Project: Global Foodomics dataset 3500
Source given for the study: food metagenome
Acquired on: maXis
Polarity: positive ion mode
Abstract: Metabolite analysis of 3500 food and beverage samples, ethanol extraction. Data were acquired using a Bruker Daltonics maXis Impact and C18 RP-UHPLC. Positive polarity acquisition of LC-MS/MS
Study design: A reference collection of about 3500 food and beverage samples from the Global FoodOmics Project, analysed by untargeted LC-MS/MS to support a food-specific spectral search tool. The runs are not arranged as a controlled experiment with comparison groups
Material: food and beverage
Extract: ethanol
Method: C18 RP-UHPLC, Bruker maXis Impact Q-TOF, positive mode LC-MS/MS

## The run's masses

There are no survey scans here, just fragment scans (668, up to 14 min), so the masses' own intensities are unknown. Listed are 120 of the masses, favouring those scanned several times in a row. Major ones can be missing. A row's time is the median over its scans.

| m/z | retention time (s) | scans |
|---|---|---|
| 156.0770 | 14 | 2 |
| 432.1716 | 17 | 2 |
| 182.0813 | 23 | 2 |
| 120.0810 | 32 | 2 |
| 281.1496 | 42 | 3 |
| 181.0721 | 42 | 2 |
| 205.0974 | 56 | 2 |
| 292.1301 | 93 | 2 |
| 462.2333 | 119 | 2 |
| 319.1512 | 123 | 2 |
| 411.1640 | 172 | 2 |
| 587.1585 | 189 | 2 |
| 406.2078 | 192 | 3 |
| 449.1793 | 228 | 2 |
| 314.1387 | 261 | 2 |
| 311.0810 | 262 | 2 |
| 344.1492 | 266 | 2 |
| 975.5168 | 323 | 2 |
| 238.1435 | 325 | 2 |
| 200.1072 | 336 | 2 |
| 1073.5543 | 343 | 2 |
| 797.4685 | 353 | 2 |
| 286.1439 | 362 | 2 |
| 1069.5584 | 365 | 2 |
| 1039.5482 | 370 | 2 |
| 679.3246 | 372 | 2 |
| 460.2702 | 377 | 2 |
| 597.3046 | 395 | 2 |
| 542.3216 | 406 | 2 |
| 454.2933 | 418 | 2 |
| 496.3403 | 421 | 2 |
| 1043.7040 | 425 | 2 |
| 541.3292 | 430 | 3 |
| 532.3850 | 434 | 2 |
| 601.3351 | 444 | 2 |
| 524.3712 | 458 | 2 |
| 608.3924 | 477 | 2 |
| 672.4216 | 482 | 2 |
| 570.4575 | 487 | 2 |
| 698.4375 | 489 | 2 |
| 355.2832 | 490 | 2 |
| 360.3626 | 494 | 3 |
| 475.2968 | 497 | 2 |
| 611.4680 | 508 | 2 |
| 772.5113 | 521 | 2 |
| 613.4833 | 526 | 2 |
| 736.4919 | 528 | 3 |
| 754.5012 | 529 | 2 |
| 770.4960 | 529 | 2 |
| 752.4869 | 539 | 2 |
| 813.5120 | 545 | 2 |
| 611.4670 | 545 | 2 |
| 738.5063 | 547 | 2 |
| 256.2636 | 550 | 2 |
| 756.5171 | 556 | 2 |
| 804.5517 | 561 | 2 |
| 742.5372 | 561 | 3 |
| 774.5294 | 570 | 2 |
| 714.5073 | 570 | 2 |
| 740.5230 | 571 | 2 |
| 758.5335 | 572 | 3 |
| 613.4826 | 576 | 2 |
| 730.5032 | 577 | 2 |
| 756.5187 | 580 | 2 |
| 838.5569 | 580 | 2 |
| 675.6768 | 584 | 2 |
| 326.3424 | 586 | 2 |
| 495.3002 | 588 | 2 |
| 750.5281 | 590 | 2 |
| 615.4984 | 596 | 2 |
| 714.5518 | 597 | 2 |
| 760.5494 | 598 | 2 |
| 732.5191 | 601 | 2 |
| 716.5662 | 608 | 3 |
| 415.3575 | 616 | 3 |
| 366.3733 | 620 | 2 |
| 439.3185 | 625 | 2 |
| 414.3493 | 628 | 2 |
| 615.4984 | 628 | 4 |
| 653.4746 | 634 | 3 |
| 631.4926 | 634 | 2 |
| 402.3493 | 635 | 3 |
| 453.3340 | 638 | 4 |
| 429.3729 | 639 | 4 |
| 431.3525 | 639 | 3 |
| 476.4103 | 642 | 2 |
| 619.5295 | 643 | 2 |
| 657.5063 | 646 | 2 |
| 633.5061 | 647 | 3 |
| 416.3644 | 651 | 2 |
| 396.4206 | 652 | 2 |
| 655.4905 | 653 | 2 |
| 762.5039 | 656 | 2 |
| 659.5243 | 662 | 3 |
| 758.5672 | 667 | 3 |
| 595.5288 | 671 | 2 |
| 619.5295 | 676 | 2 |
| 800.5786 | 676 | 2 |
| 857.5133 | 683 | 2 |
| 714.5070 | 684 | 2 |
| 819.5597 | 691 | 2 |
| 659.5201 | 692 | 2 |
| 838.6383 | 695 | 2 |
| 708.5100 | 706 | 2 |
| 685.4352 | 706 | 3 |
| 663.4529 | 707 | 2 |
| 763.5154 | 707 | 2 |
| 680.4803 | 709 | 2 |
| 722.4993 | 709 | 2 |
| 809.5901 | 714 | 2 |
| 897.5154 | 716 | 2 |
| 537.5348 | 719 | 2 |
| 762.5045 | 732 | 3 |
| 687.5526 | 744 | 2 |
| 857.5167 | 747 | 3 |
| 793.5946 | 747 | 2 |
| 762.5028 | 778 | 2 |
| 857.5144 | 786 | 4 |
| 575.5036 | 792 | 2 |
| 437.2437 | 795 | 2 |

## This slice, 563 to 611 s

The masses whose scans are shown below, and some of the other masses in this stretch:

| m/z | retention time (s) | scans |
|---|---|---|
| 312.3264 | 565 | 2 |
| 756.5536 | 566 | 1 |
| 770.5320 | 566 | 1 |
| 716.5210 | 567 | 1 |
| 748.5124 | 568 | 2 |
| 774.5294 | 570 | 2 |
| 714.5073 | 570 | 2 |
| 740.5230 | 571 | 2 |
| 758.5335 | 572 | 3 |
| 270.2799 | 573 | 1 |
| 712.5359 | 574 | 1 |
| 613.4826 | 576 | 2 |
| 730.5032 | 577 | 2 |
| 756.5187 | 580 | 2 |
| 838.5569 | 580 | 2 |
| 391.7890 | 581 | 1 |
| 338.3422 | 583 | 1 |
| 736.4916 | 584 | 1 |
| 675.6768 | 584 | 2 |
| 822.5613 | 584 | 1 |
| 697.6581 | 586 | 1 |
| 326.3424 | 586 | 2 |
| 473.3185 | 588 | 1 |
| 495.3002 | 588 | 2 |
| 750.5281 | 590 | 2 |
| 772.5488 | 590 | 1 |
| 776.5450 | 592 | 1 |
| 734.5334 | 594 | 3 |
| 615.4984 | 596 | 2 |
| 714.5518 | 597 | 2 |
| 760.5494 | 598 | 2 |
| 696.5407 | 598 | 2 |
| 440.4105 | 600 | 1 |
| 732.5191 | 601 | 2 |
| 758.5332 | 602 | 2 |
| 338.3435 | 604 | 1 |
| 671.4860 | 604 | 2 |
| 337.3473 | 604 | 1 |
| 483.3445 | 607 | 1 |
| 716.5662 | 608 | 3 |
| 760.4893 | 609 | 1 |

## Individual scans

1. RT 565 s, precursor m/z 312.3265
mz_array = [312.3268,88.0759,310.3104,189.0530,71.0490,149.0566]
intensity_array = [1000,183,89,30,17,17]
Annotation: Best ion formula, uncertain: C20H42NO+.
Assigned peaks: 312.3268: precursor; 88.0759: C4H10NO+; 71.0490: C4H7O+
Structure candidates for C20H41NO [M+H]+, most likely first: 4-hexadecylmorpholine, CCCCCCCCCCCCCCCCN1CCOCC1, p=0.06; N-hexadecyl-2-methylpropanamide, CCCCCCCCCCCCCCCCNC(=O)C(C)C, p=0.04; N-octadecylacetamide, CCCCCCCCCCCCCCCCCCNC(C)=O, p=0.04; N-hexadecylbutanamide, CCCCCCCCCCCCCCCCNC(=O)CCC, p=0.04; none of these, p=0.82

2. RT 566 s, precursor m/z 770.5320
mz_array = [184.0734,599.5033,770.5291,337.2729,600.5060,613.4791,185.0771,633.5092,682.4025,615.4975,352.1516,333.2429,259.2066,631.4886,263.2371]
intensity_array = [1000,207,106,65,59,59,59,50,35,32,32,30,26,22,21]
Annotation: A weak lead: PC 34:4;O, C42H76NO9P, [M+H]+.
Assigned peaks: 770.5291: precursor; 633.5092: C39H69O6+; 613.4791: C32H70O8P+; 599.5033: C39H67O4+; 337.2729: C21H37O3+; 184.0734: C5H15NO4P+

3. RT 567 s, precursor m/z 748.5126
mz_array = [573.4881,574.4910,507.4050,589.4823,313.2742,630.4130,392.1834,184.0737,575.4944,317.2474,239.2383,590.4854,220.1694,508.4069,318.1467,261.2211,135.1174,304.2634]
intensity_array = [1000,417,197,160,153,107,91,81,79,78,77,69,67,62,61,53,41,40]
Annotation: Ion C39H75NO10P+, likely [M+H]+ of C39H74NO10P; structure open.
Assigned peaks: 630.4130: C33H61NO8P+; 589.4823: C37H65O5+; 573.4881: C37H65O4+; 507.4050: C31H55O5+; 392.1834: C17H31NO7P+; 318.1467: C14H25NO5P+; 317.2474: C21H33O2+; 313.2742: C19H37O3+; 304.2634: C20H34NO+; 261.2211: C18H29O+; 239.2383: C16H31O+; 220.1694: C14H22NO+; 184.0737: C5H15NO4P+; 135.1174: C10H15+

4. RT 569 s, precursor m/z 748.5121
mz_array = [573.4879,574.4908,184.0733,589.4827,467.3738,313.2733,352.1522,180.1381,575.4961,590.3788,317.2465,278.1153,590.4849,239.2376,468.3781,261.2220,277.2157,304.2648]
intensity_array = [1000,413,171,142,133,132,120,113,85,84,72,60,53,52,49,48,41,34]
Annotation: Ion C39H75NO10P+, likely [M+H]+ of C39H74NO10P; structure open.
Assigned peaks: 589.4827: C37H65O5+; 573.4879: C37H65O4+; 467.3738: C28H51O5+; 352.1522: C14H27NO7P+; 317.2465: C21H33O2+; 313.2733: C19H37O3+; 278.1153: C11H21NO5P+; 277.2157: C18H29O2+; 261.2220: C18H29O+; 239.2376: C16H31O+; 184.0733: C5H15NO4P+; 180.1381: C11H18NO+

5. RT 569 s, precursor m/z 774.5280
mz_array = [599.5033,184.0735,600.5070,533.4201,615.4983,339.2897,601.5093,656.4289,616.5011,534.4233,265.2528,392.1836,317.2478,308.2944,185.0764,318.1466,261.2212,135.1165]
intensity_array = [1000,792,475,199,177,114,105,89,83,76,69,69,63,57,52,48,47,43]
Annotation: Ion C41H77NO10P+, likely [M+H]+ of C41H76NO10P; structure open.
Assigned peaks: 656.4289: C35H63NO8P+; 615.4983: C39H67O5+; 599.5033: C39H67O4+; 533.4201: C33H57O5+; 392.1836: C17H31NO7P+; 339.2897: C21H39O3+; 318.1466: C14H25NO5P+; 317.2478: C21H33O2+; 308.2944: C20H38NO+; 265.2528: C18H33O+; 261.2212: C18H29O+; 184.0735: C5H15NO4P+; 135.1165: C10H15+

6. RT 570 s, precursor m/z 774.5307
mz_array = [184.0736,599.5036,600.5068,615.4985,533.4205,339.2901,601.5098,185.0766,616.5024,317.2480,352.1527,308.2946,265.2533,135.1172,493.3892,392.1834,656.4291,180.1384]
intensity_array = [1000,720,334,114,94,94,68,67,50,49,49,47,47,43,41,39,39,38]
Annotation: Ion C41H77NO10P+, likely [M+H]+ of C41H76NO10P; structure open. Class: Glycerophospholipids.
Assigned peaks: 615.4985: C39H67O5+; 599.5036: C39H67O4+; 533.4205: C33H57O5+; 493.3892: C30H53O5+; 352.1527: C14H27NO7P+; 339.2901: C21H39O3+; 317.2480: C21H33O2+; 308.2946: C20H38NO+; 265.2533: C18H33O+; 184.0736: C5H15NO4P+; 135.1172: C10H15+

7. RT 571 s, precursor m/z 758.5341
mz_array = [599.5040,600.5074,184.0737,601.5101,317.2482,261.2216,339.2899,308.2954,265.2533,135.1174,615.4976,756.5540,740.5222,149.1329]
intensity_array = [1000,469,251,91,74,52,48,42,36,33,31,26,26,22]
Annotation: Best ion formula, uncertain: C41H77NO9P+.
Assigned peaks: 599.5040: C39H67O4+; 339.2899: C21H39O3+; 317.2482: C21H33O2+; 308.2954: C20H38NO+; 261.2216: C18H29O+; 184.0737: C5H15NO4P+

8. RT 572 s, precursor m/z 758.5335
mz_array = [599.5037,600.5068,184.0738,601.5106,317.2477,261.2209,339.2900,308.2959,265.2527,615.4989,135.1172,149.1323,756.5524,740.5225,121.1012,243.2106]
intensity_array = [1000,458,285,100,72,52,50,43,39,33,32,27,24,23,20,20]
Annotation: Best ion formula, uncertain: C41H77NO9P+.
Assigned peaks: 599.5037: C39H67O4+; 339.2900: C21H39O3+; 317.2477: C21H33O2+; 308.2959: C20H38NO+; 261.2209: C18H29O+; 184.0738: C5H15NO4P+

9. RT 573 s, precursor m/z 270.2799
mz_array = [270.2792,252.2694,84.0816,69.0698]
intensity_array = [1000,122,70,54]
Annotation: Ion C17H36NO+, likely [M+H]+ of C17H35NO; structure open.
Assigned peaks: 270.2792: precursor; 252.2694: C17H34N+ (loss of H2O); 84.0816: C5H10N+; 69.0698: C5H9+

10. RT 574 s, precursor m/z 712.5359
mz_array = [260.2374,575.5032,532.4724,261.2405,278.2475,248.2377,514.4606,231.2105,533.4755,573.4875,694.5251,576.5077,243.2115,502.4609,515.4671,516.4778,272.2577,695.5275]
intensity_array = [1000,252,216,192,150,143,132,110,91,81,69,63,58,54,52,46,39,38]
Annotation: A weak lead: HexCer 34:3;O3, C40H73NO9, [M+H]+.
Assigned peaks: 694.5251: C40H72NO8+ (loss of H2O); 575.5032: C37H67O4+; 573.4875: C37H65O4+; 532.4724: C34H62NO3+; 516.4778: C34H62NO2+; 515.4671: C31H63O5+; 514.4606: C34H60NO2+; 502.4609: C33H60NO2+; 278.2475: C18H32NO+; 260.2374: C18H30N+; 248.2377: C17H30N+; 243.2115: C18H27+; 231.2105: C17H27+

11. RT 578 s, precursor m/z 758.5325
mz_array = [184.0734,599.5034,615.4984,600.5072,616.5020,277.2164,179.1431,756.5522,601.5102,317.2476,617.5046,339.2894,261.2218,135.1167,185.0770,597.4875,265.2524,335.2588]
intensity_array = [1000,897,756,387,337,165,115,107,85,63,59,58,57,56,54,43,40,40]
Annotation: Best ion formula, uncertain: C41H77NO9P+.
Assigned peaks: 615.4984: C39H67O5+; 599.5034: C39H67O4+; 339.2894: C21H39O3+; 317.2476: C21H33O2+; 277.2164: C18H29O2+; 261.2218: C18H29O+; 184.0734: C5H15NO4P+; 179.1431: C12H19O+; 135.1167: C10H15+

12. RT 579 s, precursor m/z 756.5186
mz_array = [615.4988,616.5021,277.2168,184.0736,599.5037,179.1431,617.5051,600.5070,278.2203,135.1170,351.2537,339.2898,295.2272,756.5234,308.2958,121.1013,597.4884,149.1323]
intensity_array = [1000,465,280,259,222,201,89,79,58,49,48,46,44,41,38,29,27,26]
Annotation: Best ion formula, uncertain: C41H75NO9P+.
Assigned peaks: 756.5234: precursor; 615.4988: C39H67O5+; 599.5037: C39H67O4+; 351.2537: C21H35O4+; 339.2898: C21H39O3+; 295.2272: C18H31O3+; 277.2168: C18H29O2+; 184.0736: C5H15NO4P+; 179.1431: C12H19O+; 135.1170: C10H15+

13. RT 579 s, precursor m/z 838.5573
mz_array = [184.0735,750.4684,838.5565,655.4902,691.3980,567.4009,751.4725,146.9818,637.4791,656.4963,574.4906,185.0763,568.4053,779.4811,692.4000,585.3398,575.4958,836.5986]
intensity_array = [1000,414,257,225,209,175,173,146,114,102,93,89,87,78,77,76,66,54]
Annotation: Ion C46H81NO10P+, likely [M+H]+ of C46H80NO10P; structure open. Class: Glycerophospholipids.
Assigned peaks: 838.5565: precursor; 750.4684: C41H69NO9P+ (loss of C5H12O); 655.4902: C34H72O9P+; 637.4791: C34H70O8P+; 567.4009: C29H60O8P+; 184.0735: C5H15NO4P+

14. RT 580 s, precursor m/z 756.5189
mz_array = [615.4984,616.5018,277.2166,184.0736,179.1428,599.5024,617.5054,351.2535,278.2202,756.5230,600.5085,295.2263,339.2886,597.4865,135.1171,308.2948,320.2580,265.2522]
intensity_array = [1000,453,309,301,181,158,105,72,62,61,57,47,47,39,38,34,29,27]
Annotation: Best ion formula, uncertain: C41H75NO9P+.
Assigned peaks: 756.5230: precursor; 615.4984: C39H67O5+; 599.5024: C39H67O4+; 351.2535: C21H35O4+; 339.2886: C21H39O3+; 295.2263: C18H31O3+; 277.2166: C18H29O2+; 184.0736: C5H15NO4P+; 179.1428: C12H19O+

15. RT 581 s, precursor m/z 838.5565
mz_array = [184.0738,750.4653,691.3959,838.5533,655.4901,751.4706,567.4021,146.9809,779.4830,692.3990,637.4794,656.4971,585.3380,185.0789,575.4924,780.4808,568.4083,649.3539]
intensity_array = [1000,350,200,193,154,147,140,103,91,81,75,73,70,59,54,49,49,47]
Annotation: Probably PC 38:6;O2, C46H80NO10P, as [M+H]+. This scan alone may not settle the call.
Assigned peaks: 838.5533: precursor; 780.4808: C42H71NO10P+ (loss of C4H10); 655.4901: C34H72O9P+; 637.4794: C34H70O8P+; 567.4021: C29H60O8P+; 184.0738: C5H15NO4P+; 146.9809: C3HNO6+•

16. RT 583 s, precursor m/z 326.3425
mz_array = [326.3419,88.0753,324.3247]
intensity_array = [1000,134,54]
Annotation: Ion C21H44NO+, likely [M+H]+ of C21H43NO; structure open.
Assigned peaks: 326.3419: precursor; 88.0753: C4H10NO+
Structure candidates for C21H43NO [M+H]+, most likely first: CCCCCCCCCCCCCCCCCNC(=O)CCC (in silico), p=0.07; 4-heptadecylmorpholine, CCCCCCCCCCCCCCCCCN1CCOCC1, p=0.04; none of these, p=0.89

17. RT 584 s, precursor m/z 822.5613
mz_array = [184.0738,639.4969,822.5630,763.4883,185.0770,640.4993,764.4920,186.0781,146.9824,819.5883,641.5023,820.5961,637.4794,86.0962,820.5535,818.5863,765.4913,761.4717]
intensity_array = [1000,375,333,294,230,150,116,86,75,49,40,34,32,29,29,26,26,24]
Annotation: A weak lead: PC 38:6;O, C46H80NO9P, [M+H]+.
Assigned peaks: 822.5630: precursor; 763.4883: C43H72O9P+ (loss of C3H9N); 184.0738: C5H15NO4P+

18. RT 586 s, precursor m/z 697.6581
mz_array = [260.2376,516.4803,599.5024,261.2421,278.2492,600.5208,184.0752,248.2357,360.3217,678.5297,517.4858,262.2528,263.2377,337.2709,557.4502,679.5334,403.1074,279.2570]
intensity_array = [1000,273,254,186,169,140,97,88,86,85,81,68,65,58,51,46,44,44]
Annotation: Best ion formula, uncertain: C44H86N2NaO2+. This scan alone may not settle the call.
Assigned peaks: 516.4803: C34H62NO2+; 278.2492: C18H32NO+; 263.2377: C18H31O+; 262.2528: C18H32N+; 260.2376: C18H30N+; 248.2357: C15H31NNa+

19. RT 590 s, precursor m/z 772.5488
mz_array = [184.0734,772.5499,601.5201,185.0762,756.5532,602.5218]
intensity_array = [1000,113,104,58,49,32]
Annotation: Probably PC 34:3;O, C42H78NO9P, as [M+H]+.
Assigned peaks: 772.5499: precursor; 601.5201: C39H69O4+; 184.0734: C5H15NO4P+

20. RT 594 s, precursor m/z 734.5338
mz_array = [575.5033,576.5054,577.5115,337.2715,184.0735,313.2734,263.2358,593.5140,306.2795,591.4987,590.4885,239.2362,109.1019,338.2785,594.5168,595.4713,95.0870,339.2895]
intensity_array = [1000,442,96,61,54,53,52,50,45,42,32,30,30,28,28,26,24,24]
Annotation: Best ion formula, uncertain: C39H77NO9P+.
Assigned peaks: 593.5140: C37H69O5+; 591.4987: C37H67O5+; 575.5033: C37H67O4+; 313.2734: C19H37O3+; 306.2795: C20H36NO+; 184.0735: C5H15NO4P+

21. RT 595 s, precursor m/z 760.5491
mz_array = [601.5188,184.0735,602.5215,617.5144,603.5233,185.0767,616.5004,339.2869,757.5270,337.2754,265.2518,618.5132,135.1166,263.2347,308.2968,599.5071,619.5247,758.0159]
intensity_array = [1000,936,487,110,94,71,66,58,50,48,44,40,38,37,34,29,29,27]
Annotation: Best ion formula, uncertain: C41H79NO9P+.
Assigned peaks: 617.5144: C39H69O5+; 601.5188: C39H69O4+; 337.2754: C21H37O3+; 265.2518: C18H33O+; 184.0735: C5H15NO4P+

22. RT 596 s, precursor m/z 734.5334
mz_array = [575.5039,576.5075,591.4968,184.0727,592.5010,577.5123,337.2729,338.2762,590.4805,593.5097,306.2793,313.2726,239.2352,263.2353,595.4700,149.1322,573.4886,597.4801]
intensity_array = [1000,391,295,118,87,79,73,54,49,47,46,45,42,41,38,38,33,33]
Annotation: A weak lead: PS O-33:1, C39H76NO9P, [M+H]+.
Assigned peaks: 591.4968: C37H67O5+; 590.4805: C36H64NO5+; 575.5039: C37H67O4+; 337.2729: C21H37O3+; 306.2793: C20H36NO+; 184.0727: C5H15NO4P+

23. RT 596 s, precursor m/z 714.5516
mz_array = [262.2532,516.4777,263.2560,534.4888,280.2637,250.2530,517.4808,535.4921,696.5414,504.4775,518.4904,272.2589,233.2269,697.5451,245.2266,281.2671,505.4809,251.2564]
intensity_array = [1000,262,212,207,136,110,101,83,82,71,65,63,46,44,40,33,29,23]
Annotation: A weak lead: HexCer 34:2;O3, C40H75NO9, [M+H]+.
Assigned peaks: 696.5414: C40H74NO8+ (loss of H2O); 534.4888: C34H64NO3+; 516.4777: C34H62NO2+; 504.4775: C33H62NO2+; 280.2637: C18H34NO+; 272.2589: C16H34NO2+; 262.2532: C18H32N+; 250.2530: C17H32N+; 245.2266: C18H29+; 233.2269: C17H29+

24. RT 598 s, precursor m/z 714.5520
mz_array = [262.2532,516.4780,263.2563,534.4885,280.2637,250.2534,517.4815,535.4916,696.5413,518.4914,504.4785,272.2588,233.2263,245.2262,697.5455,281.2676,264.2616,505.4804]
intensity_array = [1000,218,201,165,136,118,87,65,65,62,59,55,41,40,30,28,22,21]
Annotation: A weak lead: HexCer 34:2;O3, C40H75NO9, [M+H]+.
Assigned peaks: 696.5413: C40H74NO8+ (loss of H2O); 534.4885: C34H64NO3+; 518.4914: C34H64NO2+; 516.4780: C34H62NO2+; 504.4785: C33H62NO2+; 280.2637: C18H34NO+; 272.2588: C16H34NO2+; 262.2532: C18H32N+; 250.2534: C17H32N+; 233.2263: C17H29+

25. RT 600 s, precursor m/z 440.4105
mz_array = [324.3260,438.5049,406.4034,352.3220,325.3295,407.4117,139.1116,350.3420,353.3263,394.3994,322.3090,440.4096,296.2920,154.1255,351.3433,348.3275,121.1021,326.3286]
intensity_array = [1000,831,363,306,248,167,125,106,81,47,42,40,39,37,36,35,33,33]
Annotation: Ion C27H54NO3+, likely [M+H]+ of C27H53NO3; structure open.

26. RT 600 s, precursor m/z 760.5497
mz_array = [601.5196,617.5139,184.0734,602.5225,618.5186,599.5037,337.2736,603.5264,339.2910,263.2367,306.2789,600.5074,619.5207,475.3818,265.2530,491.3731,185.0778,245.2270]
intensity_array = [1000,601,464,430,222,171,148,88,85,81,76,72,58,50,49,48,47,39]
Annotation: Best ion formula, uncertain: C41H79NO9P+. Class: Glycerophospholipids.
Assigned peaks: 617.5139: C39H69O5+; 601.5196: C39H69O4+; 599.5037: C39H67O4+; 491.3731: C30H51O5+; 339.2910: C21H39O3+; 337.2736: C21H37O3+; 306.2789: C20H36NO+; 265.2530: C18H33O+; 263.2367: C18H31O+; 184.0734: C5H15NO4P+

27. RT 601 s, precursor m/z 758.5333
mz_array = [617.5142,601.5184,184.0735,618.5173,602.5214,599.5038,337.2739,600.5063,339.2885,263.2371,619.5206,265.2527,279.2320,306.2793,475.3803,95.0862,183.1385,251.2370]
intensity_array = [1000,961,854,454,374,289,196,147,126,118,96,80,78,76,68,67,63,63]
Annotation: Best ion formula, uncertain: C41H77NO9P+.
Assigned peaks: 617.5142: C39H69O5+; 601.5184: C39H69O4+; 599.5038: C39H67O4+; 475.3803: C30H51O4+; 339.2885: C21H39O3+; 337.2739: C21H37O3+; 306.2793: C20H36NO+; 279.2320: C18H31O2+; 265.2527: C18H33O+; 263.2371: C18H31O+; 251.2370: C17H31O+; 184.0735: C5H15NO4P+; 183.1385: C11H19O2+; 95.0862: C7H11+

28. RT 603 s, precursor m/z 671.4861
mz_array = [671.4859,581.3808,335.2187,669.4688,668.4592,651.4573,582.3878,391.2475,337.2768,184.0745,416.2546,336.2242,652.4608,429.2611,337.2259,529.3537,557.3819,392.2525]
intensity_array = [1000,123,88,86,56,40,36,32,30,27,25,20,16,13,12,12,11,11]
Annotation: Best ion formula, uncertain: C39H68NaO7+. This scan alone may not settle the call.

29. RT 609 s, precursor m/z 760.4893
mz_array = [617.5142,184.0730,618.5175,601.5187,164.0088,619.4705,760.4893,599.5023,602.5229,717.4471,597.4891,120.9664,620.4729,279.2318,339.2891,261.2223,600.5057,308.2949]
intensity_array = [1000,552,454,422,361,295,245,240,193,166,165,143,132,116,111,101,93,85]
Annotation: Best ion formula, uncertain: C41H72NNaO8P+.
Assigned peaks: 760.4893: precursor; 717.4471: C39H67NaO8P+ (loss of C2H5N); 597.4891: C39H65O4+; 339.2891: C21H39O3+; 308.2949: C20H38NO+; 279.2318: C18H31O2+; 261.2223: C18H29O+; 164.0088: C2H8NNaO4P+

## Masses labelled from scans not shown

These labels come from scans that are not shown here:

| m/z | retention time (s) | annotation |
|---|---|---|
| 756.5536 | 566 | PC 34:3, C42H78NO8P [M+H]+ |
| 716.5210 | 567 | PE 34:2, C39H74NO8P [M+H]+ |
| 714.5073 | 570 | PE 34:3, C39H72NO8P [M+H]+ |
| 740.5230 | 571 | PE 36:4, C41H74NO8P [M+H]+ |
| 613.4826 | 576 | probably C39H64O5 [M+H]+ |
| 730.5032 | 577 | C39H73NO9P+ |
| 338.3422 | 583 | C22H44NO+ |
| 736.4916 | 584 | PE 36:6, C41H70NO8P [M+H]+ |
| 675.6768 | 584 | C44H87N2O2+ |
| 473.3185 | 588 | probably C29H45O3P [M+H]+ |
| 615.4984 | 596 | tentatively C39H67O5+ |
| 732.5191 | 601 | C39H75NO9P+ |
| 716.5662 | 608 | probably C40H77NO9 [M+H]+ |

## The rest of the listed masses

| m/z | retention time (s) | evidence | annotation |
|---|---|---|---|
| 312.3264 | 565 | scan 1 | tentatively C20H42NO+ |
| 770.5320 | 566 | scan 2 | tentatively PC 34:4;O, C42H76NO9P [M+H]+ |
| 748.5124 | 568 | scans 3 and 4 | probably C39H74NO10P [M+H]+ |
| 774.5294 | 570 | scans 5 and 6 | probably C41H76NO10P [M+H]+ |
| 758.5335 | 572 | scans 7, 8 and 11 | tentatively C41H77NO9P+ |
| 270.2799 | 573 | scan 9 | probably C17H35NO [M+H]+ |
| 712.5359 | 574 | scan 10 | tentatively HexCer 34:3;O3, C40H73NO9 [M+H]+ |
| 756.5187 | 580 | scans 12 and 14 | tentatively C41H75NO9P+ |
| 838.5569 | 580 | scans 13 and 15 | likely PC 38:6;O2, C46H80NO10P [M+H]+ |
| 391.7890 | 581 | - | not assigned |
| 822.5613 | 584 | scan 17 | tentatively PC 38:6;O, C46H80NO9P [M+H]+ |
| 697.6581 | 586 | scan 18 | tentatively C44H86N2NaO2+ |
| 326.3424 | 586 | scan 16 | probably C21H43NO [M+H]+ |
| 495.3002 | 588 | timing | probably [M+Na]+ of the molecule that gives 473.3185 (C29H45O3P) |
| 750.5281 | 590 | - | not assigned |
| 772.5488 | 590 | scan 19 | likely PC 34:3;O, C42H78NO9P [M+H]+ |
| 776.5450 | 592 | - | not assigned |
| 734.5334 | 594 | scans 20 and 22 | tentatively PS O-33:1, C39H76NO9P [M+H]+ |
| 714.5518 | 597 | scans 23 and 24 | tentatively HexCer 34:2;O3, C40H75NO9 [M+H]+ |
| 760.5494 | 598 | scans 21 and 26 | tentatively C41H79NO9P+ |
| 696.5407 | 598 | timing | probably [M+H-H2O]+ of the molecule that gives 714.5518 (tentatively HexCer 34:2;O3) |
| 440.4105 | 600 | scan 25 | probably C27H53NO3 [M+H]+ |
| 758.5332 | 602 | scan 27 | tentatively C41H77NO9P+ |
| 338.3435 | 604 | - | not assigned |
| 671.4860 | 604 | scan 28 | tentatively C39H68NaO7+ |
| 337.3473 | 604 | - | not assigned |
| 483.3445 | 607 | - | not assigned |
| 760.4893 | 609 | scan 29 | tentatively C41H72NNaO8P+ |

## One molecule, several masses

- At 588 s, 2 masses probably come from one molecule, C29H45O3P: 473.3185 [M+H]+ and 495.3002 [M+Na]+.
- At 597 s, 2 masses probably come from one molecule, tentatively HexCer 34:2;O3 (C40H75NO9): 714.5518 [M+H]+ and 696.5407 [M+H-H2O]+.